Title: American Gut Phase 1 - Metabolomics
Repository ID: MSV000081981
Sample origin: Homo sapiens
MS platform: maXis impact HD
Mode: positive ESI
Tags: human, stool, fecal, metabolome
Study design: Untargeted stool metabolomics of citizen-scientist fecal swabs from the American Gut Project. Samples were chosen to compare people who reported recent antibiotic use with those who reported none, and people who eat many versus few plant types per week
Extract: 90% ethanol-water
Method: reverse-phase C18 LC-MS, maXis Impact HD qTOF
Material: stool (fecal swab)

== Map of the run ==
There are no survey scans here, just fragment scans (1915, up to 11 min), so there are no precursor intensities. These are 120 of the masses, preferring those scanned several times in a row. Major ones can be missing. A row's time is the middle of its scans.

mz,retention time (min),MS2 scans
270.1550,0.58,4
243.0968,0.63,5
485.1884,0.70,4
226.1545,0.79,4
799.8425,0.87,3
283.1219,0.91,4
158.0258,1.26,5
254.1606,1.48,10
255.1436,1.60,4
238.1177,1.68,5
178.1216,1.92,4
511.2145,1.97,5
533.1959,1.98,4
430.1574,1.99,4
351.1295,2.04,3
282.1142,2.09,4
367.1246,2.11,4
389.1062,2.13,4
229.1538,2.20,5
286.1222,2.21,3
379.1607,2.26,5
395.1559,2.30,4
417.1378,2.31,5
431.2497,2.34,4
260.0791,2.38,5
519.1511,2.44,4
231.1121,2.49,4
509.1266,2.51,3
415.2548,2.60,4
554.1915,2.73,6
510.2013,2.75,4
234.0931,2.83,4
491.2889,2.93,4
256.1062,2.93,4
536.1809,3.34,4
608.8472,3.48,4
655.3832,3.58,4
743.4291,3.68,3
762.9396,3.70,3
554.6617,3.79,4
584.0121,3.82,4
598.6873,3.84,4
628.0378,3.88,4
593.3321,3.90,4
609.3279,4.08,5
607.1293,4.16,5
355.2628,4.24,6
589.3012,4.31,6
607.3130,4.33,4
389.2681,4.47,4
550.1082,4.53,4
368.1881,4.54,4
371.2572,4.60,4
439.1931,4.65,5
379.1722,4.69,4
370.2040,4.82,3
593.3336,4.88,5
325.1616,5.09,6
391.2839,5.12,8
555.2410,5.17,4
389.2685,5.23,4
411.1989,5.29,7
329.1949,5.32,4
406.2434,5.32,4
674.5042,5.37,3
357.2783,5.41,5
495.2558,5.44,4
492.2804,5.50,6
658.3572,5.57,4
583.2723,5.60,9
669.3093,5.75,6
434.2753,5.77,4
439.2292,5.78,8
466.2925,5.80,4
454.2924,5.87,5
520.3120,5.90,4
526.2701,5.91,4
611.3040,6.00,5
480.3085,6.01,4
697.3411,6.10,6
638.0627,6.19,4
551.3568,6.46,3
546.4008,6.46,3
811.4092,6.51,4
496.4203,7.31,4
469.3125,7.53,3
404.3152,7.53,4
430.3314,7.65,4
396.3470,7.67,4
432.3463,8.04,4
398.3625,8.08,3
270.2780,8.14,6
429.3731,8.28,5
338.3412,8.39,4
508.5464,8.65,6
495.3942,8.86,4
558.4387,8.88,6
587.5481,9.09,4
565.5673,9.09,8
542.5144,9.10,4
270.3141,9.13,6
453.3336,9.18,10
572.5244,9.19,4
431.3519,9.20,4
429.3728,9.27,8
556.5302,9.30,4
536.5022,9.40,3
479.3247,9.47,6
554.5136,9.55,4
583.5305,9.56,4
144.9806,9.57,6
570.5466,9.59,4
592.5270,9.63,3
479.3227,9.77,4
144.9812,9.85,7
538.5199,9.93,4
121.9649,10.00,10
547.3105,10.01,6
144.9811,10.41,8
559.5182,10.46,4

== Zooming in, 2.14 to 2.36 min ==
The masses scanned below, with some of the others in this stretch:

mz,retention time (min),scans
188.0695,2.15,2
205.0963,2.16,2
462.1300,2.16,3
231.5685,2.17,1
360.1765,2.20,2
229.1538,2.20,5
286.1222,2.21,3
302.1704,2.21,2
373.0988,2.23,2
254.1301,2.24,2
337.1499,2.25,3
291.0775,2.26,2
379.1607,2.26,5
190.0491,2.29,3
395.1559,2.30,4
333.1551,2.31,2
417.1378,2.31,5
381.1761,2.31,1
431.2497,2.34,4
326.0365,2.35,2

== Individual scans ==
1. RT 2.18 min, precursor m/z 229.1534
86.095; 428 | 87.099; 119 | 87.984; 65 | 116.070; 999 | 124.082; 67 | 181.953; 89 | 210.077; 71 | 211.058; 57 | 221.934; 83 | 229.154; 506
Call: Likely formula C11H20N2O3 ([M+H]+, ion C11H21N2O3+). Class: Carboxylic acids and derivatives. A better scan would help confirm this.
Annotated peaks:
- 86.095 C5H12N+
- 116.070 C5H10NO2+
- 229.154 C11H21N2O3+ (precursor)

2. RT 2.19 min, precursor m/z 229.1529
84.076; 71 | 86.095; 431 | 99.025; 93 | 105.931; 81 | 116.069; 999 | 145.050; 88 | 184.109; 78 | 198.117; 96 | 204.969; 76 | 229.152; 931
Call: Likely formula C11H20N2O3 ([M+H]+, ion C11H21N2O3+). Class: Carboxylic acids and derivatives. A better scan would help confirm this.
Annotated peaks:
- 86.095 C5H12N+
- 116.069 C5H10NO2+
- 229.152 C11H21N2O3+ (precursor)
Structure candidates for C11H20N2O3 [M+H]+, most likely first:
- H-Ile-Pro-OH, CCC(C)C(N)C(=O)N1CCCC1C(=O)O, p=17%
- Leucylproline, CC(C)CC(N)C(=O)N1CCCC1C(=O)O, p=13%
- other, p=70%

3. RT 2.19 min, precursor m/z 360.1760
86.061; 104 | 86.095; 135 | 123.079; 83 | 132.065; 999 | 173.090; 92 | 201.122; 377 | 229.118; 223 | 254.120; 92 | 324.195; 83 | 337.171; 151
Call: Tentative composition C15H26N3O7+.
Annotated peaks:
- 86.095 C5H12N+
- 123.079 C8H11O+
- 132.065 C5H10NO3+
- 173.090 C7H13N2O3+
- 201.122 C9H17N2O3+
- 229.118 C10H17N2O4+
- 254.120 C9H20NO7+
Structure candidates for C15H25N3O7 [M+H]+, most likely first:
- CCOC(=O)NCCCCC(NC=O)C(=O)N1CC(O)CC1C(=O)O, p=5%
- CC(C)CC(N)C(=O)NC(CC(=O)O)C(=O)N1CC(O)CC1C(=O)O (in silico), p=5%
- CCC(C)C(NC=O)C(=O)NC(CO)C(=O)N1CC(O)CC1C(=O)O (in silico), p=3%
- other, p=87%

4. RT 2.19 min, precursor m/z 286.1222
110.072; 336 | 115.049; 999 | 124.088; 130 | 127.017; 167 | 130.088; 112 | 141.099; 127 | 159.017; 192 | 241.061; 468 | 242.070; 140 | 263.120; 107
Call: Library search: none. Formula: undetermined. By mass alone: 115.049 C4H7N2O2+.

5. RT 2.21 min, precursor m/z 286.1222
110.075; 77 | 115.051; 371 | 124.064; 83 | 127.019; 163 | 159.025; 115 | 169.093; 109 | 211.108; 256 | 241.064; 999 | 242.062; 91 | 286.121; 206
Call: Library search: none. Formula: undetermined. Losses from the precursor: C2H7N to 241.064.

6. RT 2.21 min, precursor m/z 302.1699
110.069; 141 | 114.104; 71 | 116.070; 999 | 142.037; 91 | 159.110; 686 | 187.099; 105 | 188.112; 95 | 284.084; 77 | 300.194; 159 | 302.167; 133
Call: Likely formula C13H23N3O5 ([M+H]+, ion C13H24N3O5+).

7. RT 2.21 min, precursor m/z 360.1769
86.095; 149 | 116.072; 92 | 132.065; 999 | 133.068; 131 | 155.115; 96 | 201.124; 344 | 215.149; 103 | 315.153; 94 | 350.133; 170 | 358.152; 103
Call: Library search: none. Formula: undetermined. By mass alone: 132.065 C5H10NO3+, 86.095 C5H12N+.

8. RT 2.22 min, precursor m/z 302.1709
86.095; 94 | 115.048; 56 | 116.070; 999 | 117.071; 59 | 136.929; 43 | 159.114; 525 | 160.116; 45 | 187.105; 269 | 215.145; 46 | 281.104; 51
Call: Likely formula C13H23N3O5 ([M+H]+, ion C13H24N3O5+). Class: Carboxylic acids and derivatives. A better scan would help confirm this.
Annotated peaks:
- 86.095 C5H12N+
- 115.048 C4H7N2O2+
- 116.070 C5H10NO2+
Structure candidates for C13H23N3O5 [M+H]+, most likely first:
- CC(C)CC(NC(=O)CN)C(=O)N1CC(O)CC1C(=O)O, p=8%
- CCC(C)C(NC(=O)CN)C(=O)N1CC(O)CC1C(=O)O (in silico), p=4%
- other, p=88%

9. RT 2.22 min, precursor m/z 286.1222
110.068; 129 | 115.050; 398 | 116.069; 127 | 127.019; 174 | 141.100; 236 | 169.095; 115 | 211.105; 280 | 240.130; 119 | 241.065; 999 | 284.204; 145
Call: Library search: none. Formula: undetermined. By mass alone: 116.069 C5H10NO2+.

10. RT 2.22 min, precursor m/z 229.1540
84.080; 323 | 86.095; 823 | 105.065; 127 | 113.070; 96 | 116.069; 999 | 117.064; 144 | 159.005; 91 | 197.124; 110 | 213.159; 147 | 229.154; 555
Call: Likely formula C11H20N2O3 ([M+H]+, ion C11H21N2O3+). Class: Carboxylic acids and derivatives.
Annotated peaks:
- 84.080 C5H10N+
- 86.095 C5H12N+
- 105.065 C3H9N2O2+
- 113.070 C5H9N2O+
- 116.069 C5H10NO2+
- 117.064 C4H9N2O2+
- 229.154 C11H21N2O3+ (precursor)

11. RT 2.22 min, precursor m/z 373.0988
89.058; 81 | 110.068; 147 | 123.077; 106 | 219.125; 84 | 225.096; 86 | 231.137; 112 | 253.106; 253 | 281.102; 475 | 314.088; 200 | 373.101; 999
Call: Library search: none. Formula: undetermined. By mass alone: 89.058 C4H9O2+.

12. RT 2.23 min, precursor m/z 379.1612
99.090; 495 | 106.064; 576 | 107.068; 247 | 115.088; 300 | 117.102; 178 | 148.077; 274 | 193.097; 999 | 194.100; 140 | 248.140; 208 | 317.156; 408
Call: Tentative composition C17H23N4O6+.
Annotated peaks:
- 99.090 C5H11N2+
- 106.064 C7H8N+
- 117.102 C5H13N2O+
- 193.097 C10H13N2O2+
- 248.140 C15H20O3+•

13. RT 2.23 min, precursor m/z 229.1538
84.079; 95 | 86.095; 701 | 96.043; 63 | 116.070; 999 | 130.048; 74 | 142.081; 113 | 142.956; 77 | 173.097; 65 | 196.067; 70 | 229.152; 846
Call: Likely formula C11H20N2O3 ([M+H]+, ion C11H21N2O3+). Class: Carboxylic acids and derivatives. A better scan would help confirm this.
Annotated peaks:
- 86.095 C5H12N+
- 96.043 C5H6NO+
- 116.070 C5H10NO2+
- 130.048 C5H8NO3+
- 229.152 C11H21N2O3+ (precursor)

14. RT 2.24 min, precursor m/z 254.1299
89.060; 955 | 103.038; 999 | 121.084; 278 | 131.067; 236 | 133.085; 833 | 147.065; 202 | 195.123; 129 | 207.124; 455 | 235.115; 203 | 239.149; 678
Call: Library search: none. Formula: undetermined.

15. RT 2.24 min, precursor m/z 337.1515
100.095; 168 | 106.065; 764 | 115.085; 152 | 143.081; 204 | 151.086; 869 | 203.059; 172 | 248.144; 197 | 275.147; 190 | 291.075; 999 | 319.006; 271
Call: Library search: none. Formula: undetermined. By mass alone: 115.085 C5H11N2O+, 106.065 C7H8N+.

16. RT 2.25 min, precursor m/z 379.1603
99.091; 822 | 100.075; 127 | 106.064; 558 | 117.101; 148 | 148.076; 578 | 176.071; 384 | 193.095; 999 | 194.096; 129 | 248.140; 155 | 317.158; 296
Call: Tentative composition C17H23N4O6+.
Annotated peaks:
- 99.091 C5H11N2+
- 100.075 C5H10NO+
- 106.064 C7H8N+
- 117.101 C5H13N2O+
- 148.076 C9H10NO+
- 176.071 C10H10NO2+
- 193.095 C10H13N2O2+
- 248.140 C15H20O3+•
- 317.158 C16H21N4O3+

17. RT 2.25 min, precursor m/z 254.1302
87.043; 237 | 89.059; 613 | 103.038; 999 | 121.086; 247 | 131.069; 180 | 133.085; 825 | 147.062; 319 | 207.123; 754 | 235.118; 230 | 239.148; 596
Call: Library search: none. Formula: undetermined.

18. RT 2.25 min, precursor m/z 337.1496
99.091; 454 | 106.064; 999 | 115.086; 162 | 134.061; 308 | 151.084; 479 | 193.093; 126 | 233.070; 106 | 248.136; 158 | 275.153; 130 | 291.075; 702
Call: Likely formula C15H20N4O5 ([M+H]+, ion C15H21N4O5+). A better scan would help confirm this.
Annotated peaks:
- 99.091 C5H11N2+
- 106.064 C7H8N+
- 115.086 C5H11N2O+
- 193.093 C5H13N4O4+
- 248.136 C13H18N3O2+
Structure candidates for C15H20N4O5 [M+H]+, most likely first:
- NCC(=O)NCC(=O)NCC(=O)NC(Cc1ccccc1)C(=O)O (in silico), p=16%
- other, p=84%

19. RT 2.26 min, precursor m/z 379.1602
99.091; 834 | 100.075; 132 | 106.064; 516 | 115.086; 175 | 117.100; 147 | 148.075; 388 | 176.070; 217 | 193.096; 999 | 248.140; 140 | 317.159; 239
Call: Tentative composition C17H23N4O6+.
Annotated peaks:
- 99.091 C5H11N2+
- 100.075 C5H10NO+
- 106.064 C7H8N+
- 115.086 C5H11N2O+
- 148.075 C9H10NO+
- 176.070 C10H10NO2+
- 193.096 C10H13N2O2+
- 248.140 C15H20O3+•
- 317.159 C16H21N4O3+

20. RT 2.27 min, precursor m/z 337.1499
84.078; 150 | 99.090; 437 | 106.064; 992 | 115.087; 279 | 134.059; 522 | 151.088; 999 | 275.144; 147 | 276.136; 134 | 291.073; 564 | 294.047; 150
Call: The ion is C15H21N4O5+. A better scan would help confirm this.

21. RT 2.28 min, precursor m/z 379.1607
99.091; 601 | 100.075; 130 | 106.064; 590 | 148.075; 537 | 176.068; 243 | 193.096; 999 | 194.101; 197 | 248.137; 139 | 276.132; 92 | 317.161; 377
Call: Tentative composition C17H23N4O6+.
Annotated peaks:
- 99.091 C5H11N2+
- 100.075 C5H10NO+
- 106.064 C7H8N+
- 148.075 C9H10NO+
- 176.068 C8H8N4O+•
- 193.096 C10H13N2O2+
- 248.137 C13H18N3O2+
- 276.132 C14H18N3O3+

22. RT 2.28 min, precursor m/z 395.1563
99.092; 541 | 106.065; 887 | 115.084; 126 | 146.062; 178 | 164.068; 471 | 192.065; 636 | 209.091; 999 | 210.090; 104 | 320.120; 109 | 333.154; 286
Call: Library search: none. Formula: undetermined. By mass alone: 106.065 C7H8N+, 99.092 C5H11N2+.

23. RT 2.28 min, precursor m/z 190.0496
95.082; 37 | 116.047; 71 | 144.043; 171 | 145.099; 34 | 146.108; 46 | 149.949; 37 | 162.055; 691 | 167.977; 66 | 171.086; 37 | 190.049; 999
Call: [M+H]+ of C10H7NO3, probably Kynurenic acid, O=C(O)c1cc(=O)c2ccccc2[nH]1. Class: Quinolines and derivatives. A better scan would help confirm this.
Annotated peaks:
- 144.043 C9H6NO+
- 162.055 C9H8NO2+
- 190.049 C10H8NO3+ (precursor)
Structure candidates for C10H7NO3 [M+H]+, most likely first:
- Kynurenic acid, O=C(O)c1cc(=O)c2ccccc2[nH]1, p=74%
- 8-hydroxy-2-quinolinecarboxylic acid, O=C(O)c1ccc2cccc(O)c2n1, p=5%
- other, p=21%

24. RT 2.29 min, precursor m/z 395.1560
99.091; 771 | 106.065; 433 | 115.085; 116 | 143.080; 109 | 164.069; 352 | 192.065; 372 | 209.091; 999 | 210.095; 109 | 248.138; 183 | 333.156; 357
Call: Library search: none. Tentative formulas, best first: C17H23N4O7+ 0.10. By mass alone: 143.080 C6H11N2O2+, 115.085 C5H11N2O+, 106.065 C7H8N+, 99.091 C5H11N2+.

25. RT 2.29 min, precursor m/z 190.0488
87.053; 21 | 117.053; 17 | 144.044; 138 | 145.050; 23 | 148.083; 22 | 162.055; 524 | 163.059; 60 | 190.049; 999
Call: Tentatively Kynurenic acid, O=C(O)c1cc(=O)c2ccccc2[nH]1 (C10H7NO3, [M+H]+). A better scan would help confirm this.
Annotated peaks:
- 144.044 C9H6NO+
- 162.055 C9H8NO2+
- 190.049 C10H8NO3+ (precursor)
Structure candidates for C10H7NO3 [M+H]+, most likely first:
- Kynurenic acid, O=C(O)c1cc(=O)c2ccccc2[nH]1, p=53%
- 8-hydroxy-2-quinolinecarboxylic acid, O=C(O)c1ccc2cccc(O)c2n1, p=10%
- other, p=37%

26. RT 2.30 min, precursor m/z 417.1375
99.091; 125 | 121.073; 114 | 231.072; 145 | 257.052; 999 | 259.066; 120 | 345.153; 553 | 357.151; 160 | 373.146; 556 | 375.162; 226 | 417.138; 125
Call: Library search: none. Formula: undetermined. Losses from the precursor: CO2 to 373.146. By mass alone: 99.091 C5H11N2+.

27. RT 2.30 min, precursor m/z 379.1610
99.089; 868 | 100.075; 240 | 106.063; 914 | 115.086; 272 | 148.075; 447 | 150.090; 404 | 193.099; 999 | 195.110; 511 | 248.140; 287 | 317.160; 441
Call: Tentative composition C17H23N4O6+.
Annotated peaks:
- 100.075 C5H10NO+
- 115.086 C5H11N2O+
- 148.075 C9H10NO+
- 150.090 C9H12NO+
- 248.140 C15H20O3+•
- 317.160 C16H21N4O3+

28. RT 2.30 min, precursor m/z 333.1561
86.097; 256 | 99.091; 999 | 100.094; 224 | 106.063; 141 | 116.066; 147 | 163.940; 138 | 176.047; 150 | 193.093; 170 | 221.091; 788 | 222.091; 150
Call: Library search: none. Tentative formulas, best first: C14H26N2O5P+ 0.09. By mass alone: 99.091 C5H11N2+.

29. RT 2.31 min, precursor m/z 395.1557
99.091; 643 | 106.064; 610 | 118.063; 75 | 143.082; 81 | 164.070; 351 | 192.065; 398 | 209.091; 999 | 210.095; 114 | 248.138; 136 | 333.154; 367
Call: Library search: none. Tentative formulas, best first: C17H23N4O7+ 0.26. By mass alone: 106.064 C7H8N+, 99.091 C5H11N2+.

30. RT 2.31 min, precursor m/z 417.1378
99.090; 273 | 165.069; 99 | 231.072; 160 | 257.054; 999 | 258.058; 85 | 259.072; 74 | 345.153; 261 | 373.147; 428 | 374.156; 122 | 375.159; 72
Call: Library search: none. Tentative formulas, best first: C20H22FN4O3S+ 0.83. If right, neutral C20H21FN4O3S, [M+H]+. Under C20H22FN4O3S+: peaks explained: 373.147 C19H22FN4OS+, 345.153 C18H22FN4S+, 259.072 C18H11O2+, 257.054 C14H10FN2S+, 99.090 C5H11N2+. Losses from the precursor: CO2 to 373.147.

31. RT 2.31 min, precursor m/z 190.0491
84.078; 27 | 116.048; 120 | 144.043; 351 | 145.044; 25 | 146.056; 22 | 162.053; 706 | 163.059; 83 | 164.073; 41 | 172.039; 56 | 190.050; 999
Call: [M+H]+ of C10H7NO3, probably Kynurenic acid, O=C(O)c1cc(=O)c2ccccc2[nH]1. Class: Quinolines and derivatives.
Annotated peaks:
- 116.048 C8H6N+
- 144.043 C9H6NO+
- 162.053 C9H8NO2+
- 172.039 C10H6NO2+
- 190.050 C10H8NO3+ (precursor)
Structure candidates for C10H7NO3 [M+H]+, most likely first:
- Kynurenic acid, O=C(O)c1cc(=O)c2ccccc2[nH]1, p=79%
- 8-hydroxy-2-quinolinecarboxylic acid, O=C(O)c1ccc2cccc(O)c2n1, p=5%
- other, p=16%

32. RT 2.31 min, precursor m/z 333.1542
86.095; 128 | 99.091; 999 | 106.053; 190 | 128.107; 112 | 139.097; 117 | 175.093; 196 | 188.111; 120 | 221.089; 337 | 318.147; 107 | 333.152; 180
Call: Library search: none. Formula: undetermined. By mass alone: 128.107 C7H14NO+, 99.091 C5H11N2+, 86.095 C5H12N+.

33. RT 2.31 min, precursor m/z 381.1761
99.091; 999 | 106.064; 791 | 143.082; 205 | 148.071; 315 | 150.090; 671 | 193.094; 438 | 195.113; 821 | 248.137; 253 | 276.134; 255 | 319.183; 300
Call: Likely formula C17H24N4O6 ([M+H]+, ion C17H25N4O6+). A better scan would help confirm this.
Annotated peaks:
- 99.091 C5H11N2+
- 106.064 C7H8N+
- 148.071 C4H10N3O3+
- 150.090 C9H12NO+
- 248.137 C13H18N3O2+
Structure candidates for C17H24N4O6 [M+H]+, most likely first:
- O=C1CCC(C(=O)NCC(=O)N2CCCC2C(=O)N2CCCC2C(=O)O)N1 (in silico), p=15%
- other, p=85%

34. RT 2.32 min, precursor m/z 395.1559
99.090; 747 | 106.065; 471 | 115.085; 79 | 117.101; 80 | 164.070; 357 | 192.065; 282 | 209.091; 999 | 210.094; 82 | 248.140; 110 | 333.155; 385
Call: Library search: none. Tentative formulas, best first: C17H23N4O7+ 0.20. By mass alone: 117.101 C5H13N2O+, 115.085 C5H11N2O+, 106.065 C7H8N+, 99.090 C5H11N2+.

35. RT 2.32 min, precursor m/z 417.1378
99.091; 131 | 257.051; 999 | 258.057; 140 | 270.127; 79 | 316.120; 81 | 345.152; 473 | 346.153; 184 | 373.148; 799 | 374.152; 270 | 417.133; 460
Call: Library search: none. Tentative formulas, best first: C20H22FN4O3S+ 0.85. If right, neutral C20H21FN4O3S, [M+H]+. Under C20H22FN4O3S+: assigned ions: 373.148 C19H22FN4OS+, 345.152 C18H22FN4S+, 99.091 C5H11N2+. Losses from the precursor: CO2 to 373.148.

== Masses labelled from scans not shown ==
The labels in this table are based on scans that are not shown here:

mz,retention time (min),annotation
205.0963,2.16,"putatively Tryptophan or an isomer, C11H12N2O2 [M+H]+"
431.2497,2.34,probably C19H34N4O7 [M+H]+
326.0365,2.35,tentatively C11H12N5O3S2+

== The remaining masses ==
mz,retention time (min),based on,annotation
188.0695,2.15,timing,probably [M+H-NH3]+ of the molecule that gives 205.0963 (putatively Tryptophan or an isomer)
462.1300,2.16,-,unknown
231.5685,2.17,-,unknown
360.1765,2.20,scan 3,tentatively C15H26N3O7+
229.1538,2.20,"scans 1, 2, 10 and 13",probably C11H20N2O3 [M+H]+
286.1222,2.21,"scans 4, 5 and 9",unknown
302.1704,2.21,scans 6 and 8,probably C13H23N3O5 [M+H]+
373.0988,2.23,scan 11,unknown
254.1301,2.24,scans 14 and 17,unknown
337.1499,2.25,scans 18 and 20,probably C15H20N4O5 [M+H]+
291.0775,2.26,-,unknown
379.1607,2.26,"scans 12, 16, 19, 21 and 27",tentatively C17H23N4O6+
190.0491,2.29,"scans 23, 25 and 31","likely Kynurenic acid, C10H7NO3 [M+H]+"
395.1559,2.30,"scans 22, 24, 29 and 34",unknown
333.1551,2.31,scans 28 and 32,unknown
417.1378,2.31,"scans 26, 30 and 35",unknown
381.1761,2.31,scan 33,probably C17H24N4O6 [M+H]+

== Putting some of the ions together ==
- At 2.16 min, 2 masses probably come from one molecule, putatively Tryptophan or an isomer (C11H12N2O2): 205.0963 [M+H]+ and 188.0695 [M+H-NH3]+.